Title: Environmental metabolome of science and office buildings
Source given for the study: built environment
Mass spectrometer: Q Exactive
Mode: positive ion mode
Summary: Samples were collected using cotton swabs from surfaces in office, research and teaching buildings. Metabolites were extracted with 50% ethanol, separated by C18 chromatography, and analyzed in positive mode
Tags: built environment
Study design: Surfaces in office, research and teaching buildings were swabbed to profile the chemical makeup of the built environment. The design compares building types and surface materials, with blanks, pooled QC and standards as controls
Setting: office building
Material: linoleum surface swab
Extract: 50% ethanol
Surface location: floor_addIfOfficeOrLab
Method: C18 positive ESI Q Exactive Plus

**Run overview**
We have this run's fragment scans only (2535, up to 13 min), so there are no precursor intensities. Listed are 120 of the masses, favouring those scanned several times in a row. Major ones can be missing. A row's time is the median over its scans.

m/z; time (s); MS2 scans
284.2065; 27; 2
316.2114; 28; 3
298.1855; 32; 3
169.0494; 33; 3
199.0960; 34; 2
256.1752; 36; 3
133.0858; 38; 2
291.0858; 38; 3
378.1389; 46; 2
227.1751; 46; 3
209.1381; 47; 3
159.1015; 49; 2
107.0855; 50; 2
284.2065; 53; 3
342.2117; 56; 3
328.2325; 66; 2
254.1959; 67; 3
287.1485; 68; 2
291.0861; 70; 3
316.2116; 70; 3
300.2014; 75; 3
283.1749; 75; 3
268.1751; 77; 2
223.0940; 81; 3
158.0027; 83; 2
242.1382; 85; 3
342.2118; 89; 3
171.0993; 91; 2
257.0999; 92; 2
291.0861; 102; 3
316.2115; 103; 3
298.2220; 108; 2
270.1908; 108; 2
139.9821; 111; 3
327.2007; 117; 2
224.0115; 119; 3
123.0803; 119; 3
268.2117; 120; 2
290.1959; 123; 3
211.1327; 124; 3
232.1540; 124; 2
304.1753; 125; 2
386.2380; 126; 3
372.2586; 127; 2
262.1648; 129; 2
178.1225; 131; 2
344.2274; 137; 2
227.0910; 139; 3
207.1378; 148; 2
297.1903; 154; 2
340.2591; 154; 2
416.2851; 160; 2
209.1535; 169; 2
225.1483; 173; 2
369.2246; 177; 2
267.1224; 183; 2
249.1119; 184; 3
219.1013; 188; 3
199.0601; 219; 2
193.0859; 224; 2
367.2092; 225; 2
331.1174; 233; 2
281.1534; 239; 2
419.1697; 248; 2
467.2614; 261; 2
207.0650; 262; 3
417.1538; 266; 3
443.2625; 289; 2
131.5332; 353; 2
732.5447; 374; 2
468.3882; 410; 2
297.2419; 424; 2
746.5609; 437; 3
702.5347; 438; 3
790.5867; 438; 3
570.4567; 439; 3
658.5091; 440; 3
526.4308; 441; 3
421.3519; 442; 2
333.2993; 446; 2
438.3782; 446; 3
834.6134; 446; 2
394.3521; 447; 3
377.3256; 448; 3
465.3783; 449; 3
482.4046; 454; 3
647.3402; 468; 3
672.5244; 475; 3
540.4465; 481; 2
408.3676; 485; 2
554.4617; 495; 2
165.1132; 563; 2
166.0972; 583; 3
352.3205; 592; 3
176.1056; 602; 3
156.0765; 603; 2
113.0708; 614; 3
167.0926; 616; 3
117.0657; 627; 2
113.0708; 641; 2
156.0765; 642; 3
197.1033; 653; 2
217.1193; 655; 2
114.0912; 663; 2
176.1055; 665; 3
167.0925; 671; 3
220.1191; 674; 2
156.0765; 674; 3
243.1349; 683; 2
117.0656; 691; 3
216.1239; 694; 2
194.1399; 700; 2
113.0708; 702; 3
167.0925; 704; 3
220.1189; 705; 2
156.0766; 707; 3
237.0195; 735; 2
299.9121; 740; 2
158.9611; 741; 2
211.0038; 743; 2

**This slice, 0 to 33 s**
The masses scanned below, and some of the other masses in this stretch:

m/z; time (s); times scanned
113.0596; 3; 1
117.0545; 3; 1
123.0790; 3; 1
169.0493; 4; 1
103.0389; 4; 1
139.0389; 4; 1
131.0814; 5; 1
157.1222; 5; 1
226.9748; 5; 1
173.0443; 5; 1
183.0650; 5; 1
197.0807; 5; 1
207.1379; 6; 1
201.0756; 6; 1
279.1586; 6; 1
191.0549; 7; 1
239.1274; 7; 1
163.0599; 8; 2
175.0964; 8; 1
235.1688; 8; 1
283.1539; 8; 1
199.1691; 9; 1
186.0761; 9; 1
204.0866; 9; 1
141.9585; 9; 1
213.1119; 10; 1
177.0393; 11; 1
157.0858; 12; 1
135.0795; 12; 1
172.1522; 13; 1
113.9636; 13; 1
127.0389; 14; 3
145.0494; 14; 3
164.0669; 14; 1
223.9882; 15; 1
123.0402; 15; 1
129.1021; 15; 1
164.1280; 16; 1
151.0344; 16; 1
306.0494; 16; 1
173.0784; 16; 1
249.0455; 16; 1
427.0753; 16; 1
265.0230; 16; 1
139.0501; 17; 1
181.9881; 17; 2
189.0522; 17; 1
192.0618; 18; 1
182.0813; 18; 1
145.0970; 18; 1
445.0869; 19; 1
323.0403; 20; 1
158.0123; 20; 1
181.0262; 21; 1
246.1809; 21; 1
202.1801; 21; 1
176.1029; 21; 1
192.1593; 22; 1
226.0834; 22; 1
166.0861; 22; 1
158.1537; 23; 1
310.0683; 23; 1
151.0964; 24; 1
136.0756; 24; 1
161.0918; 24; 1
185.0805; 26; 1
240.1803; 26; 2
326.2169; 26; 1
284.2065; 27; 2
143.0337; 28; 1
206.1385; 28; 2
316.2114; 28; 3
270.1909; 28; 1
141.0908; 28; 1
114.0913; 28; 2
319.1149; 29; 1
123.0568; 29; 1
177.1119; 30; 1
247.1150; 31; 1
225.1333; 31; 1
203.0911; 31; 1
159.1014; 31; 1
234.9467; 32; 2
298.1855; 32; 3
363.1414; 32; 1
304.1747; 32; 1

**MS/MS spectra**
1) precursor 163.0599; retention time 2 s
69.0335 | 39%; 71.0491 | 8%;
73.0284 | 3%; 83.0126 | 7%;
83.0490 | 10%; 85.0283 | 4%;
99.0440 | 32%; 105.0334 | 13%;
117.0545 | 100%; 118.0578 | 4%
Composition C6H11O5+; not identified further. (p = 0.99).
Annotated peaks:
- 69.0335 C4H5O+ (C2H6O4 lost)
- 71.0491 C4H7O+ (C2H4O4 lost)
- 83.0126 C4H3O2+
- 83.0490 C5H7O+ (CH4O4 lost)
- 85.0283 C4H5O2+ (C2H6O3 lost)
- 99.0440 C5H7O2+ (CH2O2 + H2O lost)
- 117.0545 C5H9O3+ (CH2O2 lost)

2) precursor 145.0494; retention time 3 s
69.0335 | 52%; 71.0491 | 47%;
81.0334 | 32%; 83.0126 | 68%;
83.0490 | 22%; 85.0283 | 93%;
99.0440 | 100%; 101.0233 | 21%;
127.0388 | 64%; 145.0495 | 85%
Composition C6H9O4+; not identified further. (p = 1.00).
Annotated peaks:
- 69.0335 C4H5O+ (C2H4O3 lost)
- 71.0491 C4H7O+ (C2H2O3 lost)
- 81.0334 C5H5O+ (CH2O2 + H2O lost)
- 83.0126 C4H3O2+ (C2H6O2 lost)
- 83.0490 C5H7O+ (CH2O3 lost)
- 85.0283 C4H5O2+ (C2H4O2 lost)
- 99.0440 C5H7O2+ (CH2O2 lost)
- 101.0233 C4H5O3+ (C2H4O lost)
- 127.0388 C6H7O3+ (H2O lost)
- 145.0495 C6H9O4+ precursor

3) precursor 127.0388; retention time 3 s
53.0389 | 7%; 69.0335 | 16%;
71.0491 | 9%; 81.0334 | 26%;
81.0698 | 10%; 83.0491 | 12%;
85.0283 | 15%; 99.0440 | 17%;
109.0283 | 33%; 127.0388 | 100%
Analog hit: 3,4-dihydroxyphenylglycol | OCC(O)c1ccc(O)c(O)c1 | [M+H-H2O]+ | delta -26.0157 | -C2H2. 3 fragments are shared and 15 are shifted. Ion formula C6H7O3+. The scaffold is a hypothesis.
Annotated peaks:
- 53.0389 C4H5+ (C2H2O3 lost)
- 69.0335 C4H5O+ (C2H2O2 lost)
- 71.0491 C4H7O+ (C2O2 lost)
- 81.0334 C5H5O+ (CH2O2 lost)
- 83.0491 C5H7O+ (CO2 lost)
- 85.0283 C4H5O2+ (C2H2O lost)
- 99.0440 C5H7O2+ (CO lost)
- 109.0283 C6H5O2+ (H2O lost)
- 127.0388 C6H7O3+ precursor

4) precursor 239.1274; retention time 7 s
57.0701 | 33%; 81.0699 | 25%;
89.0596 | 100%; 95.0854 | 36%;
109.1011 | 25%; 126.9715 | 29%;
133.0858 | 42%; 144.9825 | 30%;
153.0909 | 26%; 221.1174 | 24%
Likely formula C13H18O4 ([M+H]+, ion C13H19O4+). (p = 0.92).
Annotated peaks:
- 57.0701 C4H9+ (C9H10O4 lost)
- 81.0699 C6H9+ (C7H10O4 lost)
- 89.0596 C4H9O2+ (C9H10O2 lost)
- 95.0854 C7H11+ (C6H8O4 lost)
- 109.1011 C8H13+ (C5H6O4 lost)
- 133.0858 C6H13O3+ (C7H6O lost)
- 153.0909 C9H13O2+ (C4H6O2 lost)
- 221.1174 C13H17O3+ (H2O lost)

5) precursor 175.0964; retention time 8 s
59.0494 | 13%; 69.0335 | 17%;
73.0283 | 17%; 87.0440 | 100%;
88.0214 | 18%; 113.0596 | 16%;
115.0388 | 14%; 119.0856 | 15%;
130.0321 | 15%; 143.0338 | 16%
Likely formula C8H14O4 ([M+H]+, ion C8H15O4+). (p = 0.78).
Annotated peaks:
- 59.0494 C3H7O+ (C5H8O3 lost)
- 69.0335 C4H5O+ (C4H10O3 lost)
- 73.0283 C3H5O2+ (C5H10O2 lost)
- 87.0440 C4H7O2+ (C4H8O2 lost)
- 113.0596 C6H9O2+ (C2H6O2 lost)
- 115.0388 C5H7O3+ (C3H8O lost)

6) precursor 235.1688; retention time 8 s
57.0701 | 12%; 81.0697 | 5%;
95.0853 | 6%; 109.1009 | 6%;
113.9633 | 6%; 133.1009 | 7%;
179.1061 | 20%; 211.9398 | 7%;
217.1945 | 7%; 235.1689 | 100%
Composition C15H23O2+; not identified further. (p = 0.99).
Annotated peaks:
- 57.0701 C4H9+ (C11H14O2 lost)
- 81.0697 C6H9+ (C9H14O2 lost)
- 95.0853 C7H11+ (C8H12O2 lost)
- 109.1009 C8H13+ (C7H10O2 lost)
- 133.1009 C10H13+ (C5H10O2 lost)
- 179.1061 C11H15O2+ (C4H8 lost)
- 235.1689 C15H23O2+ precursor

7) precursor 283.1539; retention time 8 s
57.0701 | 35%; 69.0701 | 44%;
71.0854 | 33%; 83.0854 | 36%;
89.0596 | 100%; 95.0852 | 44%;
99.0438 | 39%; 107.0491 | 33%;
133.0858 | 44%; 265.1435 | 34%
Composition C15H23O5+; not identified further. (p = 0.99).
Annotated peaks:
- 57.0701 C4H9+
- 69.0701 C5H9+
- 71.0854 C5H11+
- 83.0854 C6H11+
- 89.0596 C4H9O2+ (C11H14O3 lost)
- 95.0852 C7H11+ (C8H12O5 lost)
- 99.0438 C5H7O2+ (C10H16O3 lost)
- 107.0491 C7H7O+ (C8H16O4 lost)
- 133.0858 C6H13O3+ (C9H10O2 lost)
- 265.1435 C15H21O4+ (H2O lost)

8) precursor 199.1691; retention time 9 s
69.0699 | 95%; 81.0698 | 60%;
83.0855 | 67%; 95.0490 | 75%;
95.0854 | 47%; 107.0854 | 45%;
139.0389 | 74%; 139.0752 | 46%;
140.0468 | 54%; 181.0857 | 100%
Likely formula C12H22O2 ([M+H]+, ion C12H23O2+). (p = 0.85).
Annotated peaks:
- 69.0699 C5H9+ (C7H14O2 lost)
- 81.0698 C6H9+ (C6H14O2 lost)
- 83.0855 C6H11+ (C6H12O2 lost)
- 95.0490 C6H7O+
- 95.0854 C7H11+ (C5H12O2 lost)
- 107.0854 C8H11+
Possible structures for C12H22O2 [M+H]+ (probability):
- 5-Dodecanolide, CCCCCCCC1CCCC(=O)O1: 14%
- 3Z-Decenyl acetate, CCCCCCC=CCCOC(C)=O: 4%
- not listed: 82%

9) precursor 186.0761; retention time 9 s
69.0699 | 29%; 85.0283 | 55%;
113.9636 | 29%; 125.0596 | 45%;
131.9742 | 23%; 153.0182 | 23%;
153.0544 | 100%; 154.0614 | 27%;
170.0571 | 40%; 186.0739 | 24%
Tentative composition C8H12NO4+. (p = 0.86).
Annotated peaks:
- 69.0699 C5H9+ (C3H3NO4 lost)
- 85.0283 C4H5O2+ (C4H7NO2 lost)
- 125.0596 C7H9O2+ (CH3NO2 lost)
- 170.0571 C8H10O4+•
- 186.0739 C8H12NO4+ precursor

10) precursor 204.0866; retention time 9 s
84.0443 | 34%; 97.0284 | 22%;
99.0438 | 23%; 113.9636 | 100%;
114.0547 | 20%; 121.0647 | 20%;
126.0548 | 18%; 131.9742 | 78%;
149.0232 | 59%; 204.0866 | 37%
Tentative composition C8H14NO5+.

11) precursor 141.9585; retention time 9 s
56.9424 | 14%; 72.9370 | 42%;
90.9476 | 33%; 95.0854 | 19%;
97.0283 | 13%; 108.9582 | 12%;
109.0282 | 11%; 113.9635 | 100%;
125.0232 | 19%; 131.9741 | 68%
Reads as iron adduct ion (FeC3H4NO2+). (p = 0.97)

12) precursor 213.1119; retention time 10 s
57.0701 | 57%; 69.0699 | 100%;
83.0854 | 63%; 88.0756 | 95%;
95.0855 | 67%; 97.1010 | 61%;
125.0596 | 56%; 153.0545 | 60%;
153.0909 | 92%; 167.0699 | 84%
Likely formula C11H16O4 ([M+H]+, ion C11H17O4+). (p = 0.95).
Annotated peaks:
- 57.0701 C4H9+ (C7H8O4 lost)
- 69.0699 C5H9+ (C6H8O4 lost)
- 83.0854 C6H11+ (C5H6O4 lost)
- 95.0855 C7H11+ (C4H6O4 lost)
- 97.1010 C7H13+ (C4H4O4 lost)
- 125.0596 C7H9O2+ (C4H8O2 lost)
- 153.0545 C8H9O3+ (C3H8O lost)
- 153.0909 C9H13O2+ (C2H4O2 lost)
- 167.0699 C9H11O3+ (C2H6O lost)

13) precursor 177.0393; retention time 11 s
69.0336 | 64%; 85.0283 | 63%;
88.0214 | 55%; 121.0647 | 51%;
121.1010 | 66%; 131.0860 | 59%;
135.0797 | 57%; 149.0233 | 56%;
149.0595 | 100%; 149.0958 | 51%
Tentative composition C6H9O6+. Much of the strong signal is not assigned to this ion.

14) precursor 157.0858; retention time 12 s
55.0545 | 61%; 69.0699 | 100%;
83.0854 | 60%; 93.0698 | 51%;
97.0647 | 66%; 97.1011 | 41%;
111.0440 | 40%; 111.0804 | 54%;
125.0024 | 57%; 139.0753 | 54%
The ion is best explained as C8H13O3+.
Annotated peaks:
- 55.0545 C4H7+ (C4H6O3 lost)
- 69.0699 C5H9+ (C3H4O3 lost)
- 83.0854 C6H11+ (C2H2O3 lost)
- 93.0698 C7H9+ (CH2O2 + H2O lost)
- 97.0647 C6H9O+ (C2H4O2 lost)
- 111.0440 C6H7O2+ (C2H6O lost)
- 111.0804 C7H11O+ (CH2O2 lost)
- 139.0753 C8H11O2+ (H2O lost)

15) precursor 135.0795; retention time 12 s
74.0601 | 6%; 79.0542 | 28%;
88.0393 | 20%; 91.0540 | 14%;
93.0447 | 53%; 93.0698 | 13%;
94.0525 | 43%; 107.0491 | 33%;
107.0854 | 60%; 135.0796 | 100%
Mass differences fit CO to 107.0854, C2H4 to 107.0491, C2H2O to 93.0698. Low-mass fragments fit 107.0854 C8H11+, 107.0491 C7H7O+, 93.0698 C7H9+, 93.0447 C5H5N2+, 91.0540 C7H7+, 79.0542 C6H7+. Formula: undetermined. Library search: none.

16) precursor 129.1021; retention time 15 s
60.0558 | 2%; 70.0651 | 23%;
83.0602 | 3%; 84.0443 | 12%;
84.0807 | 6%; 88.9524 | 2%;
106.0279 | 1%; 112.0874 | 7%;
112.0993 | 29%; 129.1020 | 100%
Composition C6H13N2O+; not identified further. (p = 1.00).
Annotated peaks:
- 70.0651 C4H8N+ (C2H5NO lost)
- 83.0602 C4H7N2+ (C2H6O lost)
- 84.0443 C4H6NO+ (C2H7N lost)
- 84.0807 C5H10N+ (CH3NO lost)
- 129.1020 C6H13N2O+ precursor

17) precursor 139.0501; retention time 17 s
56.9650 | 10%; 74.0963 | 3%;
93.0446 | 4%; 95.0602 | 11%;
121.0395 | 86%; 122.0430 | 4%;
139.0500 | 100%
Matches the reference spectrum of Urocanic acid. Formula C6H6N2O2, ion [M+H]+, structure O=C(O)C=Cc1c[nH]cn1. Compound class: Organoheterocyclic compounds > Azoles.
Annotated peaks:
- 93.0446 C5H5N2+ (CH2O2 lost)
- 95.0602 C5H7N2+ (CO2 lost)
- 121.0395 C6H5N2O+ (H2O lost)
- 139.0500 C6H7N2O2+ precursor

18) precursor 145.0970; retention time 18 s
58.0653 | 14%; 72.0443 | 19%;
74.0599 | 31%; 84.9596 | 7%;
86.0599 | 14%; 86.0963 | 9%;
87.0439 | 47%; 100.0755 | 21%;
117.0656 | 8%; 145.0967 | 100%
Composition C6H13N2O2+; not identified further. (p = 0.95).
Annotated peaks:
- 58.0653 C3H8N+ (C3H5NO2 lost)
- 72.0443 C3H6NO+ (C3H7NO lost)
- 74.0599 C3H8NO+ (C3H5NO lost)
- 86.0599 C4H8NO+ (C2H5NO lost)
- 86.0963 C5H12N+ (CHNO2 lost)
- 87.0439 C4H7O2+ (C2H6N2 lost)
- 100.0755 C5H10NO+ (CH3NO lost)
- 117.0656 C4H9N2O2+ (C2H4 lost)
- 145.0967 C6H13N2O2+ precursor

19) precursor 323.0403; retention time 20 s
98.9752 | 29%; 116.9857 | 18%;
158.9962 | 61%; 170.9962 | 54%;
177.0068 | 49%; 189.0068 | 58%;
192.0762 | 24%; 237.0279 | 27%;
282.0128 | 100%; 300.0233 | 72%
Formula: undetermined. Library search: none.

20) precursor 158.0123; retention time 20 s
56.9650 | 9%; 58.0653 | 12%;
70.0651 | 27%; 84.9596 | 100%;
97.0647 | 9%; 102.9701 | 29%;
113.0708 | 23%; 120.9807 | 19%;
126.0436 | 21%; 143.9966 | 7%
Likely inorganic or metal-containing ion. A better scan would help confirm this. (p = 0.78)

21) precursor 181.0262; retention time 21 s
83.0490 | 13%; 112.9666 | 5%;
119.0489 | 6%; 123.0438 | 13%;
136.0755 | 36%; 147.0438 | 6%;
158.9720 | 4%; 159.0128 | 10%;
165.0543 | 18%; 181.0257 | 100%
Mass differences fit H3PO4 to 83.0490. Low-mass fragments fit 83.0490 C5H7O+. Formula: undetermined. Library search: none.

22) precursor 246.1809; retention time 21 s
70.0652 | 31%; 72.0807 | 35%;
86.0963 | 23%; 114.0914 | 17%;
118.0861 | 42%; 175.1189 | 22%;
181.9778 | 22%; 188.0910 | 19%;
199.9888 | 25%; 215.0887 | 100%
Tentative composition C11H24N3O3+. This spectrum alone may not be enough to confirm it.

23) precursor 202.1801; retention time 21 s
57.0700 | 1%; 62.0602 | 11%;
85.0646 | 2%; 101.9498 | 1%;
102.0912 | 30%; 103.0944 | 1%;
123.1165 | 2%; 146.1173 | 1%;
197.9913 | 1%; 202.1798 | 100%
4-Hydroxy-1-(2-hydroxyethyl)-2,2,6,6-tetramethylpiperidine, C11H23NO2, [M+H]+, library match (level 2). SMILES CC1(C)CC(O)CC(C)(C)N1CCO.
Annotated peaks:
- 62.0602 C2H8NO+ (C9H16O lost)
- 85.0646 C5H9O+ (C6H15NO lost)
- 102.0912 C5H12NO+ (C6H12O lost)
- 123.1165 C9H15+
- 146.1173 C7H16NO2+ (C4H8 lost)
- 202.1798 C11H24NO2+ precursor

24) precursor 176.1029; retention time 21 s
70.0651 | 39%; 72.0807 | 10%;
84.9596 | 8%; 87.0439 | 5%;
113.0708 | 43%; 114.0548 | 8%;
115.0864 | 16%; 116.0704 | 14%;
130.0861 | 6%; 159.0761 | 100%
[M+H]+ of Citrulline (C6H13N3O3); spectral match. O=C(N)NCCCC(N)C(=O)O. (Organic acids and derivatives / Carboxylic acids and derivatives).
Annotated peaks:
- 70.0651 C4H8N+ (C2H6N2O3 lost)
- 113.0708 C5H9N2O+ (CH5NO2 lost)
- 114.0548 C5H8NO2+ (CH6N2O lost)
- 115.0864 C5H11N2O+ (CH3NO2 lost)
- 116.0704 C5H10NO2+ (CH4N2O lost)
- 159.0761 C6H11N2O3+ (NH3 lost)

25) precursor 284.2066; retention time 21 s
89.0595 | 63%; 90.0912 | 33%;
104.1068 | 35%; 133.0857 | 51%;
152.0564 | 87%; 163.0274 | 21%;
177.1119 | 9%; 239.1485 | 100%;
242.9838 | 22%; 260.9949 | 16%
Tentative composition C12H30NO6+. (p = 0.58).
Annotated peaks:
- 89.0595 C4H9O2+
- 133.0857 C6H13O3+
- 239.1485 C10H23O6+ (C2H7N lost)

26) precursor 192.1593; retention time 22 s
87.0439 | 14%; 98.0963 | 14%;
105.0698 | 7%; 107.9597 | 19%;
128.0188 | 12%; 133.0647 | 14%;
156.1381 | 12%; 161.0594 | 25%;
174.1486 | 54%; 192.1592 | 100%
Likely formula C9H21NO3 ([M+H]+, ion C9H22NO3+). (p = 0.93).
Annotated peaks:
- 87.0439 C4H7O2+
- 98.0963 C6H12N+
- 105.0698 C8H9+
- 156.1381 C9H18NO+ (2 H2O lost)
- 174.1486 C9H20NO2+ (H2O lost)
- 192.1592 C9H22NO3+ precursor
Possible structures for C9H21NO3 [M+H]+ (probability):
- Triisopropanolamine, CC(O)CN(CC(C)O)CC(C)O: 25%
- 1-[2-hydroxypropan-2-yl(1-hydroxypropyl)amino]propan-1-ol, CCC(O)N(C(O)CC)C(C)(C)O: 4%
- not listed: 71%

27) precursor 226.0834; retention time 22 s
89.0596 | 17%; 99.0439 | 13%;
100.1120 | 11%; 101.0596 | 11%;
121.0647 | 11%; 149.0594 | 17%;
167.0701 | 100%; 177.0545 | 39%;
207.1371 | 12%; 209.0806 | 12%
Low-mass fragments fit 121.0647 C8H9O+, 101.0596 C5H9O2+, 100.1120 C6H14N+, 99.0439 C5H7O2+, 89.0596 C4H9O2+. Formula candidates: C7H17NO5P+ 0.28. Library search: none.

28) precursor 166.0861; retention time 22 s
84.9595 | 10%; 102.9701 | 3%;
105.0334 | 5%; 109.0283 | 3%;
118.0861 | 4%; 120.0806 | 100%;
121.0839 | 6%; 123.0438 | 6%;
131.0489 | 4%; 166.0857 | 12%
[M+H]+ of C9H11NO2. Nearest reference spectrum Phenylalanine, NC(Cc1ccccc1)C(=O)O; the fit is partial, so an isomer is as likely. Compound class: Carboxylic acids and derivatives.
Annotated peaks:
- 120.0806 C8H10N+ (CH2O2 lost)
- 131.0489 C9H7O+ (H2O + NH3 lost)
- 166.0857 C9H12NO2+ precursor

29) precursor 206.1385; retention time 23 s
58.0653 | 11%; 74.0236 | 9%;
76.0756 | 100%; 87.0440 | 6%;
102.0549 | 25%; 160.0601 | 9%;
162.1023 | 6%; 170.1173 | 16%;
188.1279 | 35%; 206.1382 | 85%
Level 3: C9H19NO4 | [M+H]+ | Dexpanthenol or isomer | CC(C)(CO)C(O)C(=O)NCCCO. (Lipids and lipid-like molecules / Fatty Acyls).
Annotated peaks:
- 58.0653 C3H8N+ (C6H12O4 lost)
- 74.0236 C2H4NO2+ (C7H16O2 lost)
- 76.0756 C3H10NO+ (C6H10O3 lost)
- 102.0549 C4H8NO2+ (C5H12O2 lost)
- 170.1173 C9H16NO2+ (2 H2O lost)
- 188.1279 C9H18NO3+ (H2O lost)
- 206.1382 C9H20NO4+ precursor

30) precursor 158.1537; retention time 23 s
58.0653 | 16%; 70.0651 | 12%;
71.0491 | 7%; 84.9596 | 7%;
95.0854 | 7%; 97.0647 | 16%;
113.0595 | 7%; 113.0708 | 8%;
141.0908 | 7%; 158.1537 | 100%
Likely formula C9H19NO ([M+H]+, ion C9H20NO+).

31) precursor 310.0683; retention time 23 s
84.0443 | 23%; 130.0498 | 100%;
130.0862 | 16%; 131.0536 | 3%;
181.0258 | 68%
Mass differences fit C5H7NO3 to 181.0258. Formula candidates: C10H17NO8P+ 0.64; C15H13NNaO5+ 0.21. Under C10H17NO8P+: fragments: 181.0258 C5H10O5P+, 130.0862 C6H12NO2+, 130.0498 C5H8NO3+, 84.0443 C4H6NO+. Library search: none.

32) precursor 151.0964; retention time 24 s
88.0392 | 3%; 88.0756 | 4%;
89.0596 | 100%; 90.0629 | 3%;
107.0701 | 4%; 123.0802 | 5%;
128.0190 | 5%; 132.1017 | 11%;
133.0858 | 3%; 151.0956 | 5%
Tentatively Triethylene glycol, OCCOCCOCCO (C6H14O4, [M+H]+). (p = 0.52).
Annotated peaks:
- 89.0596 C4H9O2+ (C2H6O2 lost)
- 151.0956 C6H15O4+ precursor
Possible structures for C6H14O4 [M+H]+ (probability):
- Triethylene glycol, OCCOCCOCCO: 52%
- not listed: 48%

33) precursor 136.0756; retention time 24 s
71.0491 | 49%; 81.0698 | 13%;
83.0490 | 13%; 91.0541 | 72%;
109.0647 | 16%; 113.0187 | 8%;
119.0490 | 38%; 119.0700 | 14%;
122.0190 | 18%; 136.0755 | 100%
Composition C8H10NO+; not identified further. (p = 1.00).
Annotated peaks:
- 71.0491 C4H7O+ (C4H3N lost)
- 81.0698 C6H9+ (C2HNO lost)
- 83.0490 C5H7O+ (C3H3N lost)
- 91.0541 C7H7+ (CH3NO lost)
- 109.0647 C7H9O+ (HCN lost)
- 119.0490 C8H7O+ (NH3 lost)
- 136.0755 C8H10NO+ precursor

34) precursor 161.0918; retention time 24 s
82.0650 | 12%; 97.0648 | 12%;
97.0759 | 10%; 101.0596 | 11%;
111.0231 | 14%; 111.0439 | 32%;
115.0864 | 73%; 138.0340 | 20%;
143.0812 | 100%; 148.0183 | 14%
Likely formula C6H12N2O3 ([M+H]+, ion C6H13N2O3+). (p = 0.98).
Annotated peaks:
- 82.0650 C5H8N+ (CH5NO3 lost)
- 97.0759 C5H9N2+ (CH2O2 + H2O lost)
- 101.0596 C5H9O2+ (CH4N2O lost)
- 115.0864 C5H11N2O+ (CH2O2 lost)
- 143.0812 C6H11N2O2+ (H2O lost)

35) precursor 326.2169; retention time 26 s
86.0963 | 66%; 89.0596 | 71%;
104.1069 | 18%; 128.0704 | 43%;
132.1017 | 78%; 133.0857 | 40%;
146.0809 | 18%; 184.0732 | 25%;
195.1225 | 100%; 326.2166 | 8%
Tentative composition C14H32NO7+. This ion alone may not settle the call. (p = 0.86).
Annotated peaks:
- 86.0963 C5H12N+
- 89.0596 C4H9O2+
- 104.1069 C5H14NO+
- 128.0704 C6H10NO2+
- 132.1017 C6H14NO2+ (C8H18O5 lost)
- 133.0857 C6H13O3+ (C8H19NO4 lost)
- 146.0809 C6H12NO3+
- 195.1225 C8H19O5+ (C6H13NO2 lost)
- 326.2166 C14H32NO7+ precursor

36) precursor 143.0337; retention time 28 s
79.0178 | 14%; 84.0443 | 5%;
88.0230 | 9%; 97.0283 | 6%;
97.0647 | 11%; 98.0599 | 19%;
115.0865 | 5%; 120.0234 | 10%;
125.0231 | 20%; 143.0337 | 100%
Mass differences fit H2O to 125.0231, CH2O2 to 97.0283, CH2O2 + H2O to 79.0178. Low-mass fragments fit 125.0231 C6H5O3+, 97.0283 C5H5O2+, 79.0178 C5H3O+. Formula: undetermined. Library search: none.

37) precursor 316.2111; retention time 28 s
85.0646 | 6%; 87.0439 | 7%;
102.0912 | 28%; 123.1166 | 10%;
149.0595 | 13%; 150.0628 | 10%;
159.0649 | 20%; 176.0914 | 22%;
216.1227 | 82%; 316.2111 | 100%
Tentatively COC(=O)CCC(=O)OCCN1C(C)(C)CC(O)CC1(C)C (C16H29NO5, [M+H]+). (p = 0.63).
Annotated peaks:
- 85.0646 C5H9O+
- 87.0439 C4H7O2+
- 102.0912 C5H12NO+
- 123.1166 C9H15+ (C7H15NO5 lost)
- 149.0595 C9H9O2+
- 159.0649 C7H11O4+ (C9H19NO lost)
- 176.0914 C7H14NO4+ (C9H16O lost)
- 216.1227 C10H18NO4+ (C6H12O lost)
- 316.2111 C16H30NO5+ precursor
Possible structures for C16H29NO5 [M+H]+ (probability):
- COC(=O)CCC(=O)OCCN1C(C)(C)CC(O)CC1(C)C: 63%
- C=C(CC(=O)OC)OOCCN1C(C)(C)CC(O)CC1(C)C: 6%
- COC(=O)CCC(=O)OCCN1C(C)(C)CCC(O)C1(C)C: 3%
- not listed: 28%

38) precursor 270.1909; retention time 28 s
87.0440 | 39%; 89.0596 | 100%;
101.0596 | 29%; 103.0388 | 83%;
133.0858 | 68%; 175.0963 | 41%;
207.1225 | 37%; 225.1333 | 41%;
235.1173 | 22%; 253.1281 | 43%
Tentative composition C11H28NO6+. This ion alone may not settle the call. (p = 0.80).
Annotated peaks:
- 87.0440 C4H7O2+
- 89.0596 C4H9O2+
- 101.0596 C5H9O2+
- 103.0388 C4H7O3+
- 133.0858 C6H13O3+
- 175.0963 C8H15O4+
- 207.1225 C9H19O5+
- 225.1333 C9H21O6+ (C2H7N lost)

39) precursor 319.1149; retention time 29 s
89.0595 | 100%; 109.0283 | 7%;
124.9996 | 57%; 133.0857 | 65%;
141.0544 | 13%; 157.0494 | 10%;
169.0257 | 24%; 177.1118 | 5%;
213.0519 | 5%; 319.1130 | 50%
Likely formula C10H23O9P ([M+H]+, ion C10H24O9P+). (p = 0.95). Likely class: Organic phosphoric acids and derivatives.
Annotated peaks:
- 89.0595 C4H9O2+
- 109.0283 C6H5O2+
- 124.9996 C2H6O4P+ (C8H18O5 lost)
- 133.0857 C6H13O3+ (C4H11O6P lost)
- 141.0544 C7H9O3+
- 157.0494 C7H9O4+
- 169.0257 C4H10O5P+ (C6H14O4 lost)
- 177.1118 C8H17O4+ (C2H7O5P lost)
- 213.0519 C6H14O6P+ (C4H10O3 lost)
- 319.1130 C10H24O9P+ precursor
Possible structures for C10H23O9P [M+H]+ (probability):
- O=P(O)(O)OCCOCCOCCOCCOCCO (in silico): 22%
- not listed: 78%

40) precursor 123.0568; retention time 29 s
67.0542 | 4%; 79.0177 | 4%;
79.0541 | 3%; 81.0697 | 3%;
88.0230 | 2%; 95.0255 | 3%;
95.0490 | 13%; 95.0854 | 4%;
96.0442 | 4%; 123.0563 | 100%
Mass differences fit C2H4 to 95.0255. Low-mass fragments fit 96.0442 C5H6NO+, 95.0490 C6H7O+, 79.0541 C6H7+, 79.0177 C5H3O+, 67.0542 C5H7+. Formula: undetermined. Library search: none.

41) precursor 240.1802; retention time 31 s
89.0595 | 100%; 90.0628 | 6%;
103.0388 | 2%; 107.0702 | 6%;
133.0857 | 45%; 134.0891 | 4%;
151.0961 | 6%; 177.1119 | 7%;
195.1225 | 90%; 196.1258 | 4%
Likely 3,6,9,12-Tetraoxatetradecan-1-ol, CCOCCOCCOCCOCCO (C10H22O5, [M+NH4]+). (p = 0.73). Likely class: Organooxygen compounds.
Annotated peaks:
- 89.0595 C4H9O2+
- 107.0702 C4H11O3+ (C6H15NO2 lost)
- 151.0961 C6H15O4+ (C4H11NO lost)
- 177.1119 C8H17O4+
- 195.1225 C8H19O5+ (C2H7N lost)
Possible structures for C10H22O5 [M+NH4]+ (probability):
- 3,6,9,12-Tetraoxatetradecan-1-ol, CCOCCOCCOCCOCCO: 73%
- not listed: 27%

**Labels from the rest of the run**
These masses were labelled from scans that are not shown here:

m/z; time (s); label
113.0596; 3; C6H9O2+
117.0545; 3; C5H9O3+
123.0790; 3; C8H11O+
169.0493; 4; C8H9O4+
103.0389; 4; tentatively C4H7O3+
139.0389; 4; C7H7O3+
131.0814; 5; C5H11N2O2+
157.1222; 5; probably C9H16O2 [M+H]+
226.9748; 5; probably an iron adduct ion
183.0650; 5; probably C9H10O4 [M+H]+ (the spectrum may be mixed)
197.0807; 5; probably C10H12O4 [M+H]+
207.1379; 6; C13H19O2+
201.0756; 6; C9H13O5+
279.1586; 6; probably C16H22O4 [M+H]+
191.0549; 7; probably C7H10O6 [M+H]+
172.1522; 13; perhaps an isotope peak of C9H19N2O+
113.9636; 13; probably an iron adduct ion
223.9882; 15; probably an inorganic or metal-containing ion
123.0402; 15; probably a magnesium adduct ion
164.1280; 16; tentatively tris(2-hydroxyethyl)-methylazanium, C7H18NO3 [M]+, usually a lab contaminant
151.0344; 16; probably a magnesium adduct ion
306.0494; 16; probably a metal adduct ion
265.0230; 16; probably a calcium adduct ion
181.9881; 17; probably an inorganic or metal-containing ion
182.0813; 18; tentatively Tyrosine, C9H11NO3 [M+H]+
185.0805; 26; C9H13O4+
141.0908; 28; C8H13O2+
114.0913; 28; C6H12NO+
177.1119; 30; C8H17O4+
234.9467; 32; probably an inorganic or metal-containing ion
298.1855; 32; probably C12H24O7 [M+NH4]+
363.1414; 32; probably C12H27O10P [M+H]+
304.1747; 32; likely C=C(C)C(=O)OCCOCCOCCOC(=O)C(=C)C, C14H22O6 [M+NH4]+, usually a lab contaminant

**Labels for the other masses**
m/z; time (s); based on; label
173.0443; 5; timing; probably [M+H-H2O]+ of the molecule that gives 191.0549 (C7H10O6)
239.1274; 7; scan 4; probably C13H18O4 [M+H]+
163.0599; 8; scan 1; C6H11O5+
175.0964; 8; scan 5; probably C8H14O4 [M+H]+
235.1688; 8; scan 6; C15H23O2+
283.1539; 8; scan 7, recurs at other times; C15H23O5+ (perhaps background, or a peak's tail)
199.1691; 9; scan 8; probably C12H22O2 [M+H]+
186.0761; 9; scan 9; tentatively C8H12NO4+
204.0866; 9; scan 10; tentatively C8H14NO5+
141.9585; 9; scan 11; probably an iron adduct ion
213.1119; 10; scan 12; probably C11H16O4 [M+H]+
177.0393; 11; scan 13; tentatively C6H9O6+ (the spectrum may be mixed)
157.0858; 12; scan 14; C8H13O3+
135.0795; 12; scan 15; unassigned
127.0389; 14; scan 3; C6H7O3+
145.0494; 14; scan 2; C6H9O4+
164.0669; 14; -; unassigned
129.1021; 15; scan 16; C6H13N2O+
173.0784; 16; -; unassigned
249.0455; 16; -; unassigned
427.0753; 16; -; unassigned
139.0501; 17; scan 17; putatively Urocanic acid, C6H6N2O2 [M+H]+
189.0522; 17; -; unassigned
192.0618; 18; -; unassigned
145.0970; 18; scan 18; C6H13N2O2+
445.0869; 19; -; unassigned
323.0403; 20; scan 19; unassigned
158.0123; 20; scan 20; probably an inorganic or metal-containing ion
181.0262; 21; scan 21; unassigned
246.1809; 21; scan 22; tentatively C11H24N3O3+
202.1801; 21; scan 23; putatively 4-Hydroxy-1-(2-hydroxyethyl)-2,2,6,6-tetramethylpiperidine, C11H23NO2 [M+H]+, usually a lab contaminant
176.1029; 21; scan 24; putatively Citrulline, C6H13N3O3 [M+H]+
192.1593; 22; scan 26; probably C9H21NO3 [M+H]+
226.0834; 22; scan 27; unassigned
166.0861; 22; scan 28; tentatively Phenylalanine or an isomer, C9H11NO2 [M+H]+
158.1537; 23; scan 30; probably C9H19NO [M+H]+
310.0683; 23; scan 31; unassigned
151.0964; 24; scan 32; tentatively Triethylene glycol, C6H14O4 [M+H]+, usually a lab contaminant
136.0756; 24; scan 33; C8H10NO+
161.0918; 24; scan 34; probably C6H12N2O3 [M+H]+
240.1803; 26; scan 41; likely 3,6,9,12-Tetraoxatetradecan-1-ol, C10H22O5 [M+NH4]+, usually a lab contaminant
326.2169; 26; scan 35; tentatively C14H32NO7+
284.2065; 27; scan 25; tentatively C12H30NO6+
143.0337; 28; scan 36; unassigned
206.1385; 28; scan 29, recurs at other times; tentatively Dexpanthenol or an isomer, C9H19NO4 [M+H]+ (perhaps background, or a peak's tail)
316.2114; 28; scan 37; tentatively COC(=O)CCC(=O)OCCN1C(C)(C)CC(O)CC1(C)C, C16H29NO5 [M+H]+, usually a lab contaminant
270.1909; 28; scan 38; tentatively C11H28NO6+
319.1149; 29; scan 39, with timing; probably C10H23O9P [M+H]+, though it may just be [M+K]+ of the molecule that gives 298.1855 (C12H24O7)
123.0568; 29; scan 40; unassigned
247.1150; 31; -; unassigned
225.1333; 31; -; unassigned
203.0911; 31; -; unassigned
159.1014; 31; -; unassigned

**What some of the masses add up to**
- At 7 s, 2 masses probably come from one molecule, C7H10O6: 191.0549 [M+H]+ and 173.0443 [M+H-H2O]+.